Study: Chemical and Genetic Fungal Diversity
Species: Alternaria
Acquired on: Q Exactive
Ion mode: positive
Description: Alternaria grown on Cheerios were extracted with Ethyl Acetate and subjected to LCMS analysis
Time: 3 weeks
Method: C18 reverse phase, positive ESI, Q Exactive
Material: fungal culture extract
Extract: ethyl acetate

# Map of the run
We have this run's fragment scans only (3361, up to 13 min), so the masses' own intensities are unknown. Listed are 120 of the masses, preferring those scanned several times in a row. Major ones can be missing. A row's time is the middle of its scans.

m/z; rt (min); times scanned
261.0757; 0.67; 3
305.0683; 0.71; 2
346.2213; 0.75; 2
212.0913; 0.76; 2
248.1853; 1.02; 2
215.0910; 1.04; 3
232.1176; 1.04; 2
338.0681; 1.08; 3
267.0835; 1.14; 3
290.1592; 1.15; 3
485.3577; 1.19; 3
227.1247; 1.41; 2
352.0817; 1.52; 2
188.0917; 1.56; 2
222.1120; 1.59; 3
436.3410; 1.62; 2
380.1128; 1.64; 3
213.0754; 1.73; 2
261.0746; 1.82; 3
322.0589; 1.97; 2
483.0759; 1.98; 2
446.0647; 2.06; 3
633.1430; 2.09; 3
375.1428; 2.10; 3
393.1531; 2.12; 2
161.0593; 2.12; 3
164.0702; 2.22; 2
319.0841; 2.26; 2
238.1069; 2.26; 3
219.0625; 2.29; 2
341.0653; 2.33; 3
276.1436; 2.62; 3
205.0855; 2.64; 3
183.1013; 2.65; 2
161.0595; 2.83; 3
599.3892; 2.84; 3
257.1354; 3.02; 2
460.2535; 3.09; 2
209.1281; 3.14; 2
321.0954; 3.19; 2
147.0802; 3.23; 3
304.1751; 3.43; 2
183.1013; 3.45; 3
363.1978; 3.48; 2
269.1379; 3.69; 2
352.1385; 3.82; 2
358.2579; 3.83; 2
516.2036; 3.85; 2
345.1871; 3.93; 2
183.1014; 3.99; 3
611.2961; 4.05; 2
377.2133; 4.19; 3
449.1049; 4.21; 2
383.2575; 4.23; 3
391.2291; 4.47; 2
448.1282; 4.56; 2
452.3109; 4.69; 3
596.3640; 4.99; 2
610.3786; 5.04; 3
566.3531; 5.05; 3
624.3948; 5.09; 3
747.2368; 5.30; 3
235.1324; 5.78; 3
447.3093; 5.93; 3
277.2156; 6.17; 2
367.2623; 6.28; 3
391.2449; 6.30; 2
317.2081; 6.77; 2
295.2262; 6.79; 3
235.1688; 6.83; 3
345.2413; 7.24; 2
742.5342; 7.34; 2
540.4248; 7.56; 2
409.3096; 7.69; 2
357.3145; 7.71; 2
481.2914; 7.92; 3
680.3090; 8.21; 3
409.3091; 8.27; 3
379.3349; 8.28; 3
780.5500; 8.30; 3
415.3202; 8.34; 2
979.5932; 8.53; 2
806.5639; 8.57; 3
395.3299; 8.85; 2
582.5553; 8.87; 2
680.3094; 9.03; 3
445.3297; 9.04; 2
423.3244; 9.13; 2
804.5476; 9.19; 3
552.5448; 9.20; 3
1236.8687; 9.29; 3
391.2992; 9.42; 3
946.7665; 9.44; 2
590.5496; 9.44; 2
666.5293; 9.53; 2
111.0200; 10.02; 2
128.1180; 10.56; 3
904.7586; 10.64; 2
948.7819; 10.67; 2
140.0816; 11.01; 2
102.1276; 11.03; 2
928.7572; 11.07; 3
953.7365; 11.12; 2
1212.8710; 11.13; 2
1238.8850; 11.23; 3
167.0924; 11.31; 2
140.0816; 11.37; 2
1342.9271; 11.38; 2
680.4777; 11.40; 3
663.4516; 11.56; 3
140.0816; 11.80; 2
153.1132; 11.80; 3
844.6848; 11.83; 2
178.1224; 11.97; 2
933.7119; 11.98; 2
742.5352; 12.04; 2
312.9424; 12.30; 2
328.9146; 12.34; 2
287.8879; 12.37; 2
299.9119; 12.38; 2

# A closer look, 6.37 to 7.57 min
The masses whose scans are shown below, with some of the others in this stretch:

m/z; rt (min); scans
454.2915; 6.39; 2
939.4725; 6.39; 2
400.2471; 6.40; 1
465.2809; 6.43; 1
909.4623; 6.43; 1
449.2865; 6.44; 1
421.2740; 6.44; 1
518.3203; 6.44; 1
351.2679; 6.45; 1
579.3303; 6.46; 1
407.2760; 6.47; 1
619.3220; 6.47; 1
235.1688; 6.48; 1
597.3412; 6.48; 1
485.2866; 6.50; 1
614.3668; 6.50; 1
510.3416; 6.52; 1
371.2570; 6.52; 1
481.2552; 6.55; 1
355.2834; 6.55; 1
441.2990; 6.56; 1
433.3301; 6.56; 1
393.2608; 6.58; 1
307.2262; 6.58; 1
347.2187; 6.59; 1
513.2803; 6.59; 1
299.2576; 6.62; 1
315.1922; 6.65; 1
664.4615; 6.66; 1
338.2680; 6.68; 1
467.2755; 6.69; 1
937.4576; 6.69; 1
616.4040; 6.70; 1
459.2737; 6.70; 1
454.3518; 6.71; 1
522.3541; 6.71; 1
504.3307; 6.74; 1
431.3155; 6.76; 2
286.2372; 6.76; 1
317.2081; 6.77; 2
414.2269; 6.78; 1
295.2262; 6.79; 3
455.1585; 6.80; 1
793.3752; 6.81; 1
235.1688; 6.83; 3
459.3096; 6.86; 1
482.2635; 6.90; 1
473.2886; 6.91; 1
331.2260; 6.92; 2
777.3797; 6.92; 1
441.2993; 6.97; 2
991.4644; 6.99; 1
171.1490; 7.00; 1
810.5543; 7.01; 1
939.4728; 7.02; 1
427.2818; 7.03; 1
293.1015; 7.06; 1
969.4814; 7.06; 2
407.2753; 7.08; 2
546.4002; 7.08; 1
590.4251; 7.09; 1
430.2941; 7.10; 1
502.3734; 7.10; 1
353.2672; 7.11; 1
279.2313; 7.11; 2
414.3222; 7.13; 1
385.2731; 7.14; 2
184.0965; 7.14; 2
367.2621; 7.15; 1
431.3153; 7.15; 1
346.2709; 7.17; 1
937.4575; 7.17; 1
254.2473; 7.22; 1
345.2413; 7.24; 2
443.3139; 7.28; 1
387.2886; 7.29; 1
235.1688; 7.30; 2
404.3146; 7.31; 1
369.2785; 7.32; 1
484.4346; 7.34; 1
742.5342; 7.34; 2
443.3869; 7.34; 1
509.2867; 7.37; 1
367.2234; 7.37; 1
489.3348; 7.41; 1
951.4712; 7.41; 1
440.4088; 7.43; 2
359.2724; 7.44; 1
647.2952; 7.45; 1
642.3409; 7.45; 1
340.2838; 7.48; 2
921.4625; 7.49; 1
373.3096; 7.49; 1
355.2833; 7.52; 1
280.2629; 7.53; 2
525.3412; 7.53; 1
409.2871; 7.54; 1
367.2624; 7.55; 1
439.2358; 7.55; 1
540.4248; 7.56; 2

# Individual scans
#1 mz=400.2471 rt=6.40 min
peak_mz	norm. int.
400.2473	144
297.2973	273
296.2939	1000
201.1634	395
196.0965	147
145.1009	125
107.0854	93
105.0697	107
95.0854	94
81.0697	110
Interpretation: Likely formula C24H33NO4 ([M+H]+, ion C24H34NO4+). Some main peaks are unassigned, so the spectrum may be mixed.

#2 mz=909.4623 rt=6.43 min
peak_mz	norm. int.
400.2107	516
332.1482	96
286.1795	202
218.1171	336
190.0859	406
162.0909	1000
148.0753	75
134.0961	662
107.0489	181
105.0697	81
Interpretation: By mass alone: 134.0961 C9H12N+, 107.0489 C7H7O+, 105.0697 C8H9+. No formula scored well. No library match.

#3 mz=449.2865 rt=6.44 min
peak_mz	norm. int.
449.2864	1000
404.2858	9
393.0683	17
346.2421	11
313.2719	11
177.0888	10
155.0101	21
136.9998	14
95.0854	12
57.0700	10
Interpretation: Best ion formula, uncertain: C24H42NaO6+. Confidence 0.58.
Assigned peaks:
  57.0700 C4H9+
  95.0854 C7H11+
  177.0888 C9H14NaO2+
  449.2864 C24H42NaO6+ (precursor)

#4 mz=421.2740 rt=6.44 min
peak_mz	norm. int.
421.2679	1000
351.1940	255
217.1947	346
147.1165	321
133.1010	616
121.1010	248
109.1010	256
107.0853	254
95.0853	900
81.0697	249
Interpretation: Formula candidates: C28H37O3+, score 0.75. If C28H37O3+: assigned product ions: 351.1940 C23H27O3+, 217.1947 C16H25+, 147.1165 C11H15+, 133.1010 C10H13+, 121.1010 C9H13+, 109.1010 C8H13+, 107.0853 C8H11+, 95.0853 C7H11+, 81.0697 C6H9+. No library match.

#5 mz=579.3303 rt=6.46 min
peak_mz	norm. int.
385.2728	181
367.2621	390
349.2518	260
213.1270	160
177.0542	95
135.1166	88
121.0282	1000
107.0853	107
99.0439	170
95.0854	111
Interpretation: Best ion formula, uncertain: C35H47O7+. Confidence 0.81.
Assigned peaks:
  95.0854 C7H11+
  99.0439 C5H7O2+
  107.0853 C8H11+
  121.0282 C7H5O2+
  135.1166 C10H15+
  177.0542 C10H9O3+
  213.1270 C15H17O+
  349.2518 C25H33O+
  367.2621 C25H35O2+
  385.2728 C25H37O3+

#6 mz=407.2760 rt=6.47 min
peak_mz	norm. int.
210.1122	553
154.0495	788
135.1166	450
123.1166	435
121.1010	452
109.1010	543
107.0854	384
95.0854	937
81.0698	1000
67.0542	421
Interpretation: Best ion formula, uncertain: C22H40NaO5+. Another ion of the same compound would help confirm this. Confidence 0.88.
Assigned peaks:
  67.0542 C5H7+
  81.0698 C6H9+
  95.0854 C7H11+
  107.0854 C8H11+
  109.1010 C8H13+
  121.1010 C9H13+
  123.1166 C9H15+
  135.1166 C10H15+

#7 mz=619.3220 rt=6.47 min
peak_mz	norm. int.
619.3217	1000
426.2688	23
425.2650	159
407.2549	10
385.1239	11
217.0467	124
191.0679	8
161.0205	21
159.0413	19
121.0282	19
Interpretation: Likely formula C35H48O8 ([M+Na]+, ion C35H48NaO8+). Confidence 0.73.
Assigned peaks:
  121.0282 C7H5O2+
  159.0413 C8H8NaO2+
  161.0205 C7H6NaO3+
  191.0679 C9H12NaO3+
  217.0467 C10H10NaO4+
  385.1239 C19H22NaO7+
  407.2549 C25H36NaO3+
  425.2650 C25H38NaO4+
  619.3217 C35H48NaO8+ (precursor)

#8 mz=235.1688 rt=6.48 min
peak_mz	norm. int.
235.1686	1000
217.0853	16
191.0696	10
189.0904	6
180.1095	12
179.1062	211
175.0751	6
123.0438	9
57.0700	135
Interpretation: [M+H]+ of C15H22O2, probably 3,5-Ditert-butyl-4-hydroxybenzaldehyde, CC(C)(C)c1cc(C=O)cc(C(C)(C)C)c1O. Confidence 0.88.
Assigned peaks:
  57.0700 C4H9+ from *C(C)(C)C
  123.0438 C7H7O2+
  179.1062 C11H15O2+ from *c1cc(C=O)cc(C(C)(C)C)c1O
  235.1686 C15H23O2+ (precursor)
Structure candidates for C15H22O2 [M+H]+, most likely first:
  3,5-Ditert-butyl-4-hydroxybenzaldehyde, CC(C)(C)c1cc(C=O)cc(C(C)(C)C)c1O 0.88
  3,5-Di-tert-butylsalicylaldehyde, CC(C)(C)c1cc(C=O)c(O)c(C(C)(C)C)c1 0.06
  none of these 0.06

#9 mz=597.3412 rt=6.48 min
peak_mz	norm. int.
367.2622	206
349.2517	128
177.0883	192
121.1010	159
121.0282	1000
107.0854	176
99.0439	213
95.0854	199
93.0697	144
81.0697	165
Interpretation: Appears at about the same time as scan 7, and the two masses fit one molecule, C35H48O8, as [M+Na]+ there and [M+H]+ here. So this ion is probably C35H49O8+.
Assigned peaks:
  81.0697 C6H9+
  93.0697 C7H9+
  95.0854 C7H11+
  99.0439 C5H7O2+
  107.0854 C8H11+
  121.0282 C7H5O2+
  121.1010 C9H13+
  349.2517 C25H33O+
  367.2622 C25H35O2+

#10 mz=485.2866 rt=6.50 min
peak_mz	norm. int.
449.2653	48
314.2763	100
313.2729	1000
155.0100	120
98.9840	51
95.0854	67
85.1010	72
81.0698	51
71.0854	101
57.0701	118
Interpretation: Tentatively the lipid LPG 16:0 (C22H45O9P, [M+H]+). Confidence 0.67.
Assigned peaks:
  57.0701 C4H9+
  71.0854 C5H11+
  81.0698 C6H9+
  85.1010 C6H13+
  95.0854 C7H11+
  98.9840 H4O4P+
  155.0100 C3H8O5P+
  313.2729 C19H37O3+
  449.2653 C22H42O7P+

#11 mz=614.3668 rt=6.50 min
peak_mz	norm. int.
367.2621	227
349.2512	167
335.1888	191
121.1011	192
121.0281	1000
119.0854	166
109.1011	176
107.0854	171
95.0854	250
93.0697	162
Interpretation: Comes out with scan 7, and the two masses fit one molecule, C35H48O8, as [M+Na]+ there and [M+NH4]+ here. That would make the ion C35H52NO8+.
Assigned peaks:
  93.0697 C7H9+
  95.0854 C7H11+
  107.0854 C8H11+
  109.1011 C8H13+
  119.0854 C9H11+
  121.0281 C7H5O2+
  121.1011 C9H13+
  349.2512 C25H33O+
  367.2621 C25H35O2+

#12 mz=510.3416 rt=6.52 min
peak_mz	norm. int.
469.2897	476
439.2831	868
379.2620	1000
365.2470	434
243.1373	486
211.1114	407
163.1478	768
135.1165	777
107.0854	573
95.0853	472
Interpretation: Formula candidates: C28H48NO7+, score 0.81. If C28H48NO7+: fragment formulas: 439.2831 C28H39O4+, 379.2620 C26H35O2+, 365.2470 C25H33O2+, 243.1373 C16H19O2+, 211.1114 C15H15O+, 163.1478 C12H19+, 135.1165 C10H15+, 107.0854 C8H11+, 95.0853 C7H11+. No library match.

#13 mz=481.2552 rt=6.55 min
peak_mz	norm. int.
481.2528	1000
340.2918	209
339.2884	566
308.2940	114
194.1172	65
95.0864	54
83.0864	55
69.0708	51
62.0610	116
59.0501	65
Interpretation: Ion formula C27H38NaO6+; adduct and structure open. Another ion of the same compound would help confirm this. Some main peaks are unassigned, so the spectrum may be mixed.

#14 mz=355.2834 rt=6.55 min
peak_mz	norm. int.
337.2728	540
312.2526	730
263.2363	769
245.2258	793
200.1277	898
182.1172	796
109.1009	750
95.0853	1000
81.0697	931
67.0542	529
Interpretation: Tentatively the lipid MG 18:2 (C21H38O4, [M+H]+). Confidence 0.52.
Assigned peaks:
  67.0542 C5H7+
  81.0697 C6H9+
  95.0853 C7H11+
  109.1009 C8H13+
  245.2258 C18H29+
  263.2363 C18H31O+
  337.2728 C21H37O3+

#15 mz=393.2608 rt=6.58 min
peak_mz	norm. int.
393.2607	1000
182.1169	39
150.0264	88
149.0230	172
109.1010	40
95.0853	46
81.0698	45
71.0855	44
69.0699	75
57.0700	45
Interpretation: Likely formula C21H38O5 ([M+Na]+, ion C21H38NaO5+). Confidence 0.73.
Assigned peaks:
  57.0700 C4H9+
  69.0699 C5H9+
  71.0855 C5H11+
  81.0698 C6H9+
  95.0853 C7H11+
  109.1010 C8H13+
  393.2607 C21H38NaO5+ (precursor)

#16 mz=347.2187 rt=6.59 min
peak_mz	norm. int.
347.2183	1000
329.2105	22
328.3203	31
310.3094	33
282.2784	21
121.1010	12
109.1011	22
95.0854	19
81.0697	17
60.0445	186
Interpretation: Ion formula C19H32NaO4+; adduct and structure open. Another ion of the same compound would help confirm this.

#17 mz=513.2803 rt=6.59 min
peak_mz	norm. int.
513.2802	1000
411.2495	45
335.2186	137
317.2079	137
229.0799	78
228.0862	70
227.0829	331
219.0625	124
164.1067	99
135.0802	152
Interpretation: Likely formula C28H42O7 ([M+Na]+, ion C28H42NaO7+). A better scan would help confirm this. Confidence 0.72.
Assigned peaks:
  135.0802 C9H11O+
  219.0625 C10H12NaO4+
  317.2079 C18H30NaO3+
  335.2186 C18H32NaO4+
  411.2495 C24H36NaO4+
  513.2802 C28H42NaO7+ (precursor)

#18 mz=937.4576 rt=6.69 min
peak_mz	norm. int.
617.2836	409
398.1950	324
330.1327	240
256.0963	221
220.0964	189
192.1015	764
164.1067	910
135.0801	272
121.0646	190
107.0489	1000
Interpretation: By mass alone: 164.1067 C10H14NO+, 135.0801 C9H11O+, 121.0646 C8H9O+, 107.0489 C7H7O+. No formula scored well. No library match.

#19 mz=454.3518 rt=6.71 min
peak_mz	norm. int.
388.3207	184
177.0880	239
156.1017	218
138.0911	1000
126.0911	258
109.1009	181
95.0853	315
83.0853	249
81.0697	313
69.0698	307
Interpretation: Ion formula C26H48NO5+; adduct and structure open. Confidence 0.93.
Assigned peaks:
  69.0698 C5H9+
  81.0697 C6H9+
  83.0853 C6H11+
  95.0853 C7H11+
  109.1009 C8H13+
  126.0911 C7H12NO+
  138.0911 C8H12NO+
  156.1017 C8H14NO2+
  388.3207 C25H42NO2+

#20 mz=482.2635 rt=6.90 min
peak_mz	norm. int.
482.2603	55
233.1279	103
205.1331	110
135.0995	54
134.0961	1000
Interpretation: Ion formula C27H36N3O5+; adduct and structure open. Confidence 0.92.
Assigned peaks:
  134.0961 C9H12N+
  205.1331 C12H17N2O+
  233.1279 C13H17N2O2+
  482.2603 C27H36N3O5+ (precursor)

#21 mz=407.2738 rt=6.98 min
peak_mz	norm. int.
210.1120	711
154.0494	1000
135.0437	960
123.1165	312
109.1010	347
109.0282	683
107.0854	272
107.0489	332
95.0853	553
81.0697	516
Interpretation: By mass alone: 154.0494 C7H8NO3+, 123.1165 C9H15+, 109.1010 C8H13+, 109.0282 C6H5O2+, 107.0854 C8H11+, 107.0489 C7H7O+, 95.0853 C7H11+, 81.0697 C6H9+. No formula scored well. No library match.

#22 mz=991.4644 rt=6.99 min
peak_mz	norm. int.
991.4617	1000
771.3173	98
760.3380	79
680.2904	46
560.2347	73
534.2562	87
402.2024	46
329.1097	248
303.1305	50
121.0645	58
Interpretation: By mass alone: 121.0645 C8H9O+. No formula scored well. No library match.

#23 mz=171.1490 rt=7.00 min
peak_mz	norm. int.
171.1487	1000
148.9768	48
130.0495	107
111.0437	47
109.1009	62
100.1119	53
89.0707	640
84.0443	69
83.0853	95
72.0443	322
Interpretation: Likely formula C9H18N2O ([M+H]+, ion C9H19N2O+). Confidence 0.93.
Assigned peaks:
  72.0443 C3H6NO+
  83.0853 C6H11+
  84.0443 C4H6NO+
  89.0707 C3H9N2O+
  100.1119 C6H14N+
  109.1009 C8H13+
  171.1487 C9H19N2O+ (precursor)
Structure candidates for C9H18N2O [M+H]+, most likely first:
  3-Cyclohexyl-1,1-dimethylurea, CN(C)C(=O)NC1CCCCC1 0.14
  none of these 0.86

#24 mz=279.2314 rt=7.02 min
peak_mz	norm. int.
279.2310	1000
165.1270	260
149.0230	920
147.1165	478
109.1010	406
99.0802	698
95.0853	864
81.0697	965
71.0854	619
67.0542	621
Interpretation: Ion formula C18H31O2+; adduct and structure open. Confidence 1.00. Likely class: Fatty Acyls.
Assigned peaks:
  67.0542 C5H7+
  71.0854 C5H11+
  81.0697 C6H9+
  95.0853 C7H11+
  99.0802 C6H11O+
  109.1010 C8H13+
  147.1165 C11H15+
  165.1270 C11H17O+
  279.2310 C18H31O2+ (precursor)

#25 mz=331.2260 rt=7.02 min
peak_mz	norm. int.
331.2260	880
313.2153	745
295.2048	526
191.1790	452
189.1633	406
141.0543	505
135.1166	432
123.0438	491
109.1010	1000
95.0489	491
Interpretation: Likely formula C21H30O3 ([M+H]+, ion C21H31O3+). Confidence 0.89.
Assigned peaks:
  95.0489 C6H7O+
  109.1010 C8H13+
  123.0438 C7H7O2+
  135.1166 C10H15+
  141.0543 C7H9O3+
  189.1633 C14H21+
  191.1790 C14H23+
  295.2048 C21H27O+
  313.2153 C21H29O2+
  331.2260 C21H31O3+ (precursor)

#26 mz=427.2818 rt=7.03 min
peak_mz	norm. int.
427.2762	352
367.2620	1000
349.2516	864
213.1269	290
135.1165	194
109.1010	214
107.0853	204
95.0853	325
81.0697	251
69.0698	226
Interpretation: Ion formula C27H39O4+; adduct and structure open. Confidence 0.99.
Assigned peaks:
  69.0698 C5H9+
  81.0697 C6H9+
  95.0853 C7H11+
  107.0853 C8H11+
  109.1010 C8H13+
  135.1165 C10H15+
  213.1269 C15H17O+
  349.2516 C25H33O+
  367.2620 C25H35O2+

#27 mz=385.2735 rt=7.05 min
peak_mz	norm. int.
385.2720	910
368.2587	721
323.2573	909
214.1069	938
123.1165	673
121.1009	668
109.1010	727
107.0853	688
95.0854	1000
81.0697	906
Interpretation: Ion formula C25H37O3+; adduct and structure open. Confidence 1.00.
Assigned peaks:
  81.0697 C6H9+
  95.0854 C7H11+
  107.0853 C8H11+
  109.1010 C8H13+
  121.1009 C9H13+
  123.1165 C9H15+
  385.2720 C25H37O3+ (precursor)

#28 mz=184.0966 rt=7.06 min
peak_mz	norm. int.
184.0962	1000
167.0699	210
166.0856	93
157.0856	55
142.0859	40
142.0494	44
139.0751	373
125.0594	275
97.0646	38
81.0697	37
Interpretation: Likely formula C9H13NO3 ([M+H]+, ion C9H14NO3+). Confidence 0.92.
Assigned peaks:
  81.0697 C6H9+
  97.0646 C6H9O+
  125.0594 C7H9O2+
  139.0751 C8H11O2+
  142.0494 C6H8NO3+
  142.0859 C7H12NO2+
  157.0856 C8H13O3+
  166.0856 C9H12NO2+
  167.0699 C9H11O3+
  184.0962 C9H14NO3+ (precursor)
Structure candidates for C9H13NO3 [M+H]+, most likely first:
  3-Aipta, CC(=O)C1=C(O)C(C(C)C)NC1=O 0.15
  none of these 0.85

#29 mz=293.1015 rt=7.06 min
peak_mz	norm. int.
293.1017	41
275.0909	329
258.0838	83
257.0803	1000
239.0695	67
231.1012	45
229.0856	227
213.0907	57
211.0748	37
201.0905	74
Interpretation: Neutral formula C15H16O6 ([M+H]+); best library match Altenuene, SMILES COc1cc(O)c2c(c1)C1=CC(O)C(O)CC1(C)OC2=O. Class: Organoheterocyclic compounds > Benzopyrans.
Assigned peaks:
  201.0905 C13H13O2+
  211.0748 C14H11O2+
  213.0907 C14H13O2+
  229.0856 C14H13O3+
  231.1012 C14H15O3+
  239.0695 C15H11O3+
  257.0803 C15H13O4+
  275.0909 C15H15O5+
  293.1017 C15H17O6+ (precursor)

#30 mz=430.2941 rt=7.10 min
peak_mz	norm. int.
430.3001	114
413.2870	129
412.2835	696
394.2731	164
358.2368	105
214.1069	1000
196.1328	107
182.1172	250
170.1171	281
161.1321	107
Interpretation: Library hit: CCC(C)c1c(O)c(C(=O)C2C3C(C)CC(C)CC3C=CC2C2(C)OC2C)c(O)n1C; C26H39NO4; [M+H]+. Stereochemistry is not determined.
Assigned peaks:
  161.1321 C12H17+
  170.1171 C9H16NO2+ from *c1c(O)c(C(C)CC)n(C)c1O
  182.1172 C10H16NO2+
  196.1328 C11H18NO2+
  214.1069 C10H16NO4+
  358.2368 C22H32NO3+ from *C1C=CC2CC(C)CC(C)C2C1C(=O)c1c(O)c(C(C)CC)n(C)c1O
  394.2731 C26H36NO2+
  412.2835 C26H38NO3+

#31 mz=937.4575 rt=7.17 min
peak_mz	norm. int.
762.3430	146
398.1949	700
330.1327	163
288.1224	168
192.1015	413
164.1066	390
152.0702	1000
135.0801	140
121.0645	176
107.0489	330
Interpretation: By mass alone: 164.1066 C10H14NO+, 152.0702 C8H10NO2+, 135.0801 C9H11O+, 121.0645 C8H9O+, 107.0489 C7H7O+. No formula scored well. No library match.

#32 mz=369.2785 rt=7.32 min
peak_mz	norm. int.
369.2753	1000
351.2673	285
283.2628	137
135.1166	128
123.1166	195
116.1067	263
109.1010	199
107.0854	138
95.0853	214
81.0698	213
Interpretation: Mass differences fit H2O to 351.2673. By mass alone: 135.1166 C10H15+, 123.1166 C9H15+, 116.1067 C6H14NO+, 109.1010 C8H13+, 107.0854 C8H11+, 95.0853 C7H11+, 81.0698 C6H9+. No formula scored well. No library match.

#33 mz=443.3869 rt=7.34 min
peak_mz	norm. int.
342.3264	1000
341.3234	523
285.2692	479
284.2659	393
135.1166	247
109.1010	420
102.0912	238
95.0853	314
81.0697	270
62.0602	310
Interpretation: Ion formula C30H51O2+; adduct and structure open. Confidence 1.00.
Assigned peaks:
  81.0697 C6H9+
  95.0853 C7H11+
  109.1010 C8H13+
  135.1166 C10H15+
  342.3264 C25H42+•
Structure candidates for C30H50O2 [M+H]+, most likely first:
  Betulin, C=C(C)C1CCC2(CO)CCC3(C)C(CCC4C5(C)CCC(O)C(C)(C)C5CCC43C)C12 0.06
  Dipterocarpol, CC(C)=CCCC(C)(O)C1CCC2(C)C1CCC1C3(C)CCC(=O)C(C)(C)C3CCC12C 0.05
  Cycloart-25-ene-3|A,24-diol, C=C(C)C(O)CCC(C)C1CCC2(C)C3CCC4C(C)(C)C(O)CCC45CC35CCC12C 0.04
  none of these 0.85

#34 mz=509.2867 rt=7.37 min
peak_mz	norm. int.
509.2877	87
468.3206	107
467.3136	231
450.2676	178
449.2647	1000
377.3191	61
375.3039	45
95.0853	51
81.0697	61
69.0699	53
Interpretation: Likely formula C29H42O6 ([M+Na]+, ion C29H42NaO6+). Confidence 0.97.
Assigned peaks:
  69.0699 C5H9+
  81.0697 C6H9+
  95.0853 C7H11+
  449.2647 C27H38NaO4+
  509.2877 C29H42NaO6+ (precursor)

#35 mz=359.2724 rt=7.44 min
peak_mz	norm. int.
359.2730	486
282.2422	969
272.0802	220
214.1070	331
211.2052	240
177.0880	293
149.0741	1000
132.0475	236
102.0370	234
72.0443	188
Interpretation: Likely formula C19H38N2O2S ([M+H]+, ion C19H39N2O2S+). Confidence 0.90.
Assigned peaks:
  72.0443 C3H6NO+
  102.0370 C4H8NS+
  132.0475 C5H10NOS+
  149.0741 C5H13N2OS+
  211.2052 C14H27O+
  282.2422 C17H32NO2+
  359.2730 C19H39N2O2S+ (precursor)
Structure candidates for C19H38N2O2S [M+H]+, most likely first:
  CCCCCCCCCCCCCC(=O)NCCC(=O)NCCS (in silico) 0.20
  none of these 0.80

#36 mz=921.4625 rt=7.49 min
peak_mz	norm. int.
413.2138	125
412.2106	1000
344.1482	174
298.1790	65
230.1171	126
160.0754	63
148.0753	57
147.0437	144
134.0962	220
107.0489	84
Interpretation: By mass alone: 134.0962 C9H12N+, 107.0489 C7H7O+. No formula scored well. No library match.

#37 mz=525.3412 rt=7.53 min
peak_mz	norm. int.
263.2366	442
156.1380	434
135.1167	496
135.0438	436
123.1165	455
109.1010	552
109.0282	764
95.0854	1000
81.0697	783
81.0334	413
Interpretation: By mass alone: 156.1380 C9H18NO+, 135.1167 C10H15+, 123.1165 C9H15+, 109.1010 C8H13+, 109.0282 C6H5O2+, 95.0854 C7H11+, 81.0697 C6H9+, 81.0334 C5H5O+. No formula scored well. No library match.

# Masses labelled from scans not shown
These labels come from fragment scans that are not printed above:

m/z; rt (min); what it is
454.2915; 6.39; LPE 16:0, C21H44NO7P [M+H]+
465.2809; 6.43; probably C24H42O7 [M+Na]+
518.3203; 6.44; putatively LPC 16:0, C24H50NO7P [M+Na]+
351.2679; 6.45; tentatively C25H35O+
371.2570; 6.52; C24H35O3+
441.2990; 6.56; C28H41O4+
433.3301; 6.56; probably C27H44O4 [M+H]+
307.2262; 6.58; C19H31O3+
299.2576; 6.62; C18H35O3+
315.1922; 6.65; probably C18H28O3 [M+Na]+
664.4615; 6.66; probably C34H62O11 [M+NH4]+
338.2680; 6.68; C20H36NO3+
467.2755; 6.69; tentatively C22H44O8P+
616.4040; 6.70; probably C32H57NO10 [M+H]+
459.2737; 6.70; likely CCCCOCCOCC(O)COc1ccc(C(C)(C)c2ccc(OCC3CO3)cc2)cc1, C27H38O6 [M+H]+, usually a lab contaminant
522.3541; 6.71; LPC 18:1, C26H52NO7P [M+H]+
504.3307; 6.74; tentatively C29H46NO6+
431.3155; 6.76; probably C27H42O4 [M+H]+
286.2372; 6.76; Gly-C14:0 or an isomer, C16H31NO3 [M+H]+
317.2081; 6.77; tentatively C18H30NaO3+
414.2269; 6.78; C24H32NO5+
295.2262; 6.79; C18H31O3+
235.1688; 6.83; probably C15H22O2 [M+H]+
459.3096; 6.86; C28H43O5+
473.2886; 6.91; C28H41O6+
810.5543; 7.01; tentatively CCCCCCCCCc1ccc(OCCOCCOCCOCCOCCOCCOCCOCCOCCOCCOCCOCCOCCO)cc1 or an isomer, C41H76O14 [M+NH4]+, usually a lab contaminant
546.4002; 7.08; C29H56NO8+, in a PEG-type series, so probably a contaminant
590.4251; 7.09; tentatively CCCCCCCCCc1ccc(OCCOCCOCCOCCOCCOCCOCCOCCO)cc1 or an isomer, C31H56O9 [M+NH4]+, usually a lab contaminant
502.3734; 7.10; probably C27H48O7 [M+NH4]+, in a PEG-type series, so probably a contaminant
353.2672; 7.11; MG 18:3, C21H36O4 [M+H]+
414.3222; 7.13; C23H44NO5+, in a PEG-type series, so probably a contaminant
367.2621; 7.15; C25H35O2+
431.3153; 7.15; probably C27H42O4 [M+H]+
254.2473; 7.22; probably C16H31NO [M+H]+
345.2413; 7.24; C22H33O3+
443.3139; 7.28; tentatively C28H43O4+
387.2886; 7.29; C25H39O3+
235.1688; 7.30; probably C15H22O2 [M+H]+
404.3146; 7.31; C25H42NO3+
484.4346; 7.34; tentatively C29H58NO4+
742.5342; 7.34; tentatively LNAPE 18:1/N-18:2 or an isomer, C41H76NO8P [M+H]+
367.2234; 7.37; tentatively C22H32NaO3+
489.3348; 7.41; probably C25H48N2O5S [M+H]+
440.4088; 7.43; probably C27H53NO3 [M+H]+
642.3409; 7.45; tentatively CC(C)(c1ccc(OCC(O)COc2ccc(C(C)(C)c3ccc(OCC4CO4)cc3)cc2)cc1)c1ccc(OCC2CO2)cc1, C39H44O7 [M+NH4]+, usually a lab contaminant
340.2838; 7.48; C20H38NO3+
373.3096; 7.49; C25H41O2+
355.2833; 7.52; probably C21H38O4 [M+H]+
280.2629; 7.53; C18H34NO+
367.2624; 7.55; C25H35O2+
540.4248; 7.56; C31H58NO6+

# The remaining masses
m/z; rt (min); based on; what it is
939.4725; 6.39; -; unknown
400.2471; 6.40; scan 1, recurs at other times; probably C24H33NO4 [M+H]+ (the spectrum may be mixed) (perhaps background, or a peak's tail)
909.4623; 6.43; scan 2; unknown
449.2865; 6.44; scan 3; tentatively C24H42NaO6+
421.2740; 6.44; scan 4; unknown
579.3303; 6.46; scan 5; tentatively C35H47O7+
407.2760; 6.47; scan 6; tentatively C22H40NaO5+
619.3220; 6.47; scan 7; probably C35H48O8 [M+Na]+
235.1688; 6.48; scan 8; likely 3,5-Ditert-butyl-4-hydroxybenzaldehyde, C15H22O2 [M+H]+, usually a lab contaminant
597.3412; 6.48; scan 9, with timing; probably [M+H]+ of the molecule that gives 619.3220 (C35H48O8)
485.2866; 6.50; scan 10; tentatively LPG 16:0, C22H45O9P [M+H]+
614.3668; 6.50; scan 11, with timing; probably [M+NH4]+ of the molecule that gives 619.3220 (C35H48O8)
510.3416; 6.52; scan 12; unknown
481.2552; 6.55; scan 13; probably C27H38NaO6+ (the spectrum may be mixed)
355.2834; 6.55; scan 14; tentatively MG 18:2, C21H38O4 [M+H]+
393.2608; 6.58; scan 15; probably C21H38O5 [M+Na]+
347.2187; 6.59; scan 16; probably C19H32NaO4+
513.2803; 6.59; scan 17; probably C28H42O7 [M+Na]+
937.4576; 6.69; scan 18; unknown
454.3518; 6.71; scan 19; C26H48NO5+
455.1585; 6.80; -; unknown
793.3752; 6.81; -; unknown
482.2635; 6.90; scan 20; C27H36N3O5+
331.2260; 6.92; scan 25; probably C21H30O3 [M+H]+
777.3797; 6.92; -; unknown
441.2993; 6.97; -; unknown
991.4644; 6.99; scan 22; unknown
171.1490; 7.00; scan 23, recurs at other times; probably C9H18N2O [M+H]+ (perhaps background, or a peak's tail)
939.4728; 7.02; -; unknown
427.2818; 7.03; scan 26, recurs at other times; C27H39O4+ (perhaps background, or a peak's tail)
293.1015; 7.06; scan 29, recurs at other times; putatively Altenuene, C15H16O6 [M+H]+ (perhaps background, or a peak's tail)
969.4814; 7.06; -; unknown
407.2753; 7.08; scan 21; unknown
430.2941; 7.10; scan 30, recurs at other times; putatively CCC(C)c1c(O)c(C(=O)C2C3C(C)CC(C)CC3C=CC2C2(C)OC2C)c(O)n1C, C26H39NO4 [M+H]+ (perhaps background, or a peak's tail)
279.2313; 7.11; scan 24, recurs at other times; C18H31O2+ (perhaps background, or a peak's tail)
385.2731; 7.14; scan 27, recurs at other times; C25H37O3+ (perhaps background, or a peak's tail)
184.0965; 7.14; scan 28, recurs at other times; probably C9H13NO3 [M+H]+ (perhaps background, or a peak's tail)
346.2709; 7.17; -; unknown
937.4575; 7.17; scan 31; unknown
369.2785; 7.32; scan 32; unknown
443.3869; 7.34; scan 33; C30H51O2+
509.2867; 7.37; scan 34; probably C29H42O6 [M+Na]+
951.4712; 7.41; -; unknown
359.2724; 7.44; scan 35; probably C19H38N2O2S [M+H]+
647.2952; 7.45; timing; probably [M+Na]+ of the molecule that gives 642.3409 (C39H44O7), usually a lab contaminant
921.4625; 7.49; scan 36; unknown
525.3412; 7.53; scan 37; unknown
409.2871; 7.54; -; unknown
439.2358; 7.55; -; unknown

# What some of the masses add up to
- At 6.47 min, 3 masses probably come from one molecule, C35H48O8: 619.3220 [M+Na]+, 597.3412 [M+H]+ and 614.3668 [M+NH4]+.
- At 7.45 min, 2 masses probably come from one molecule, tentatively CC(C)(c1ccc(OCC(O)COc2ccc(C(C)(C)c3ccc(OCC4CO4)cc3)cc2)cc1)c1ccc(OCC2CO2)cc1 (C39H44O7), usually a lab contaminant: 642.3409 [M+NH4]+ and 647.2952 [M+Na]+.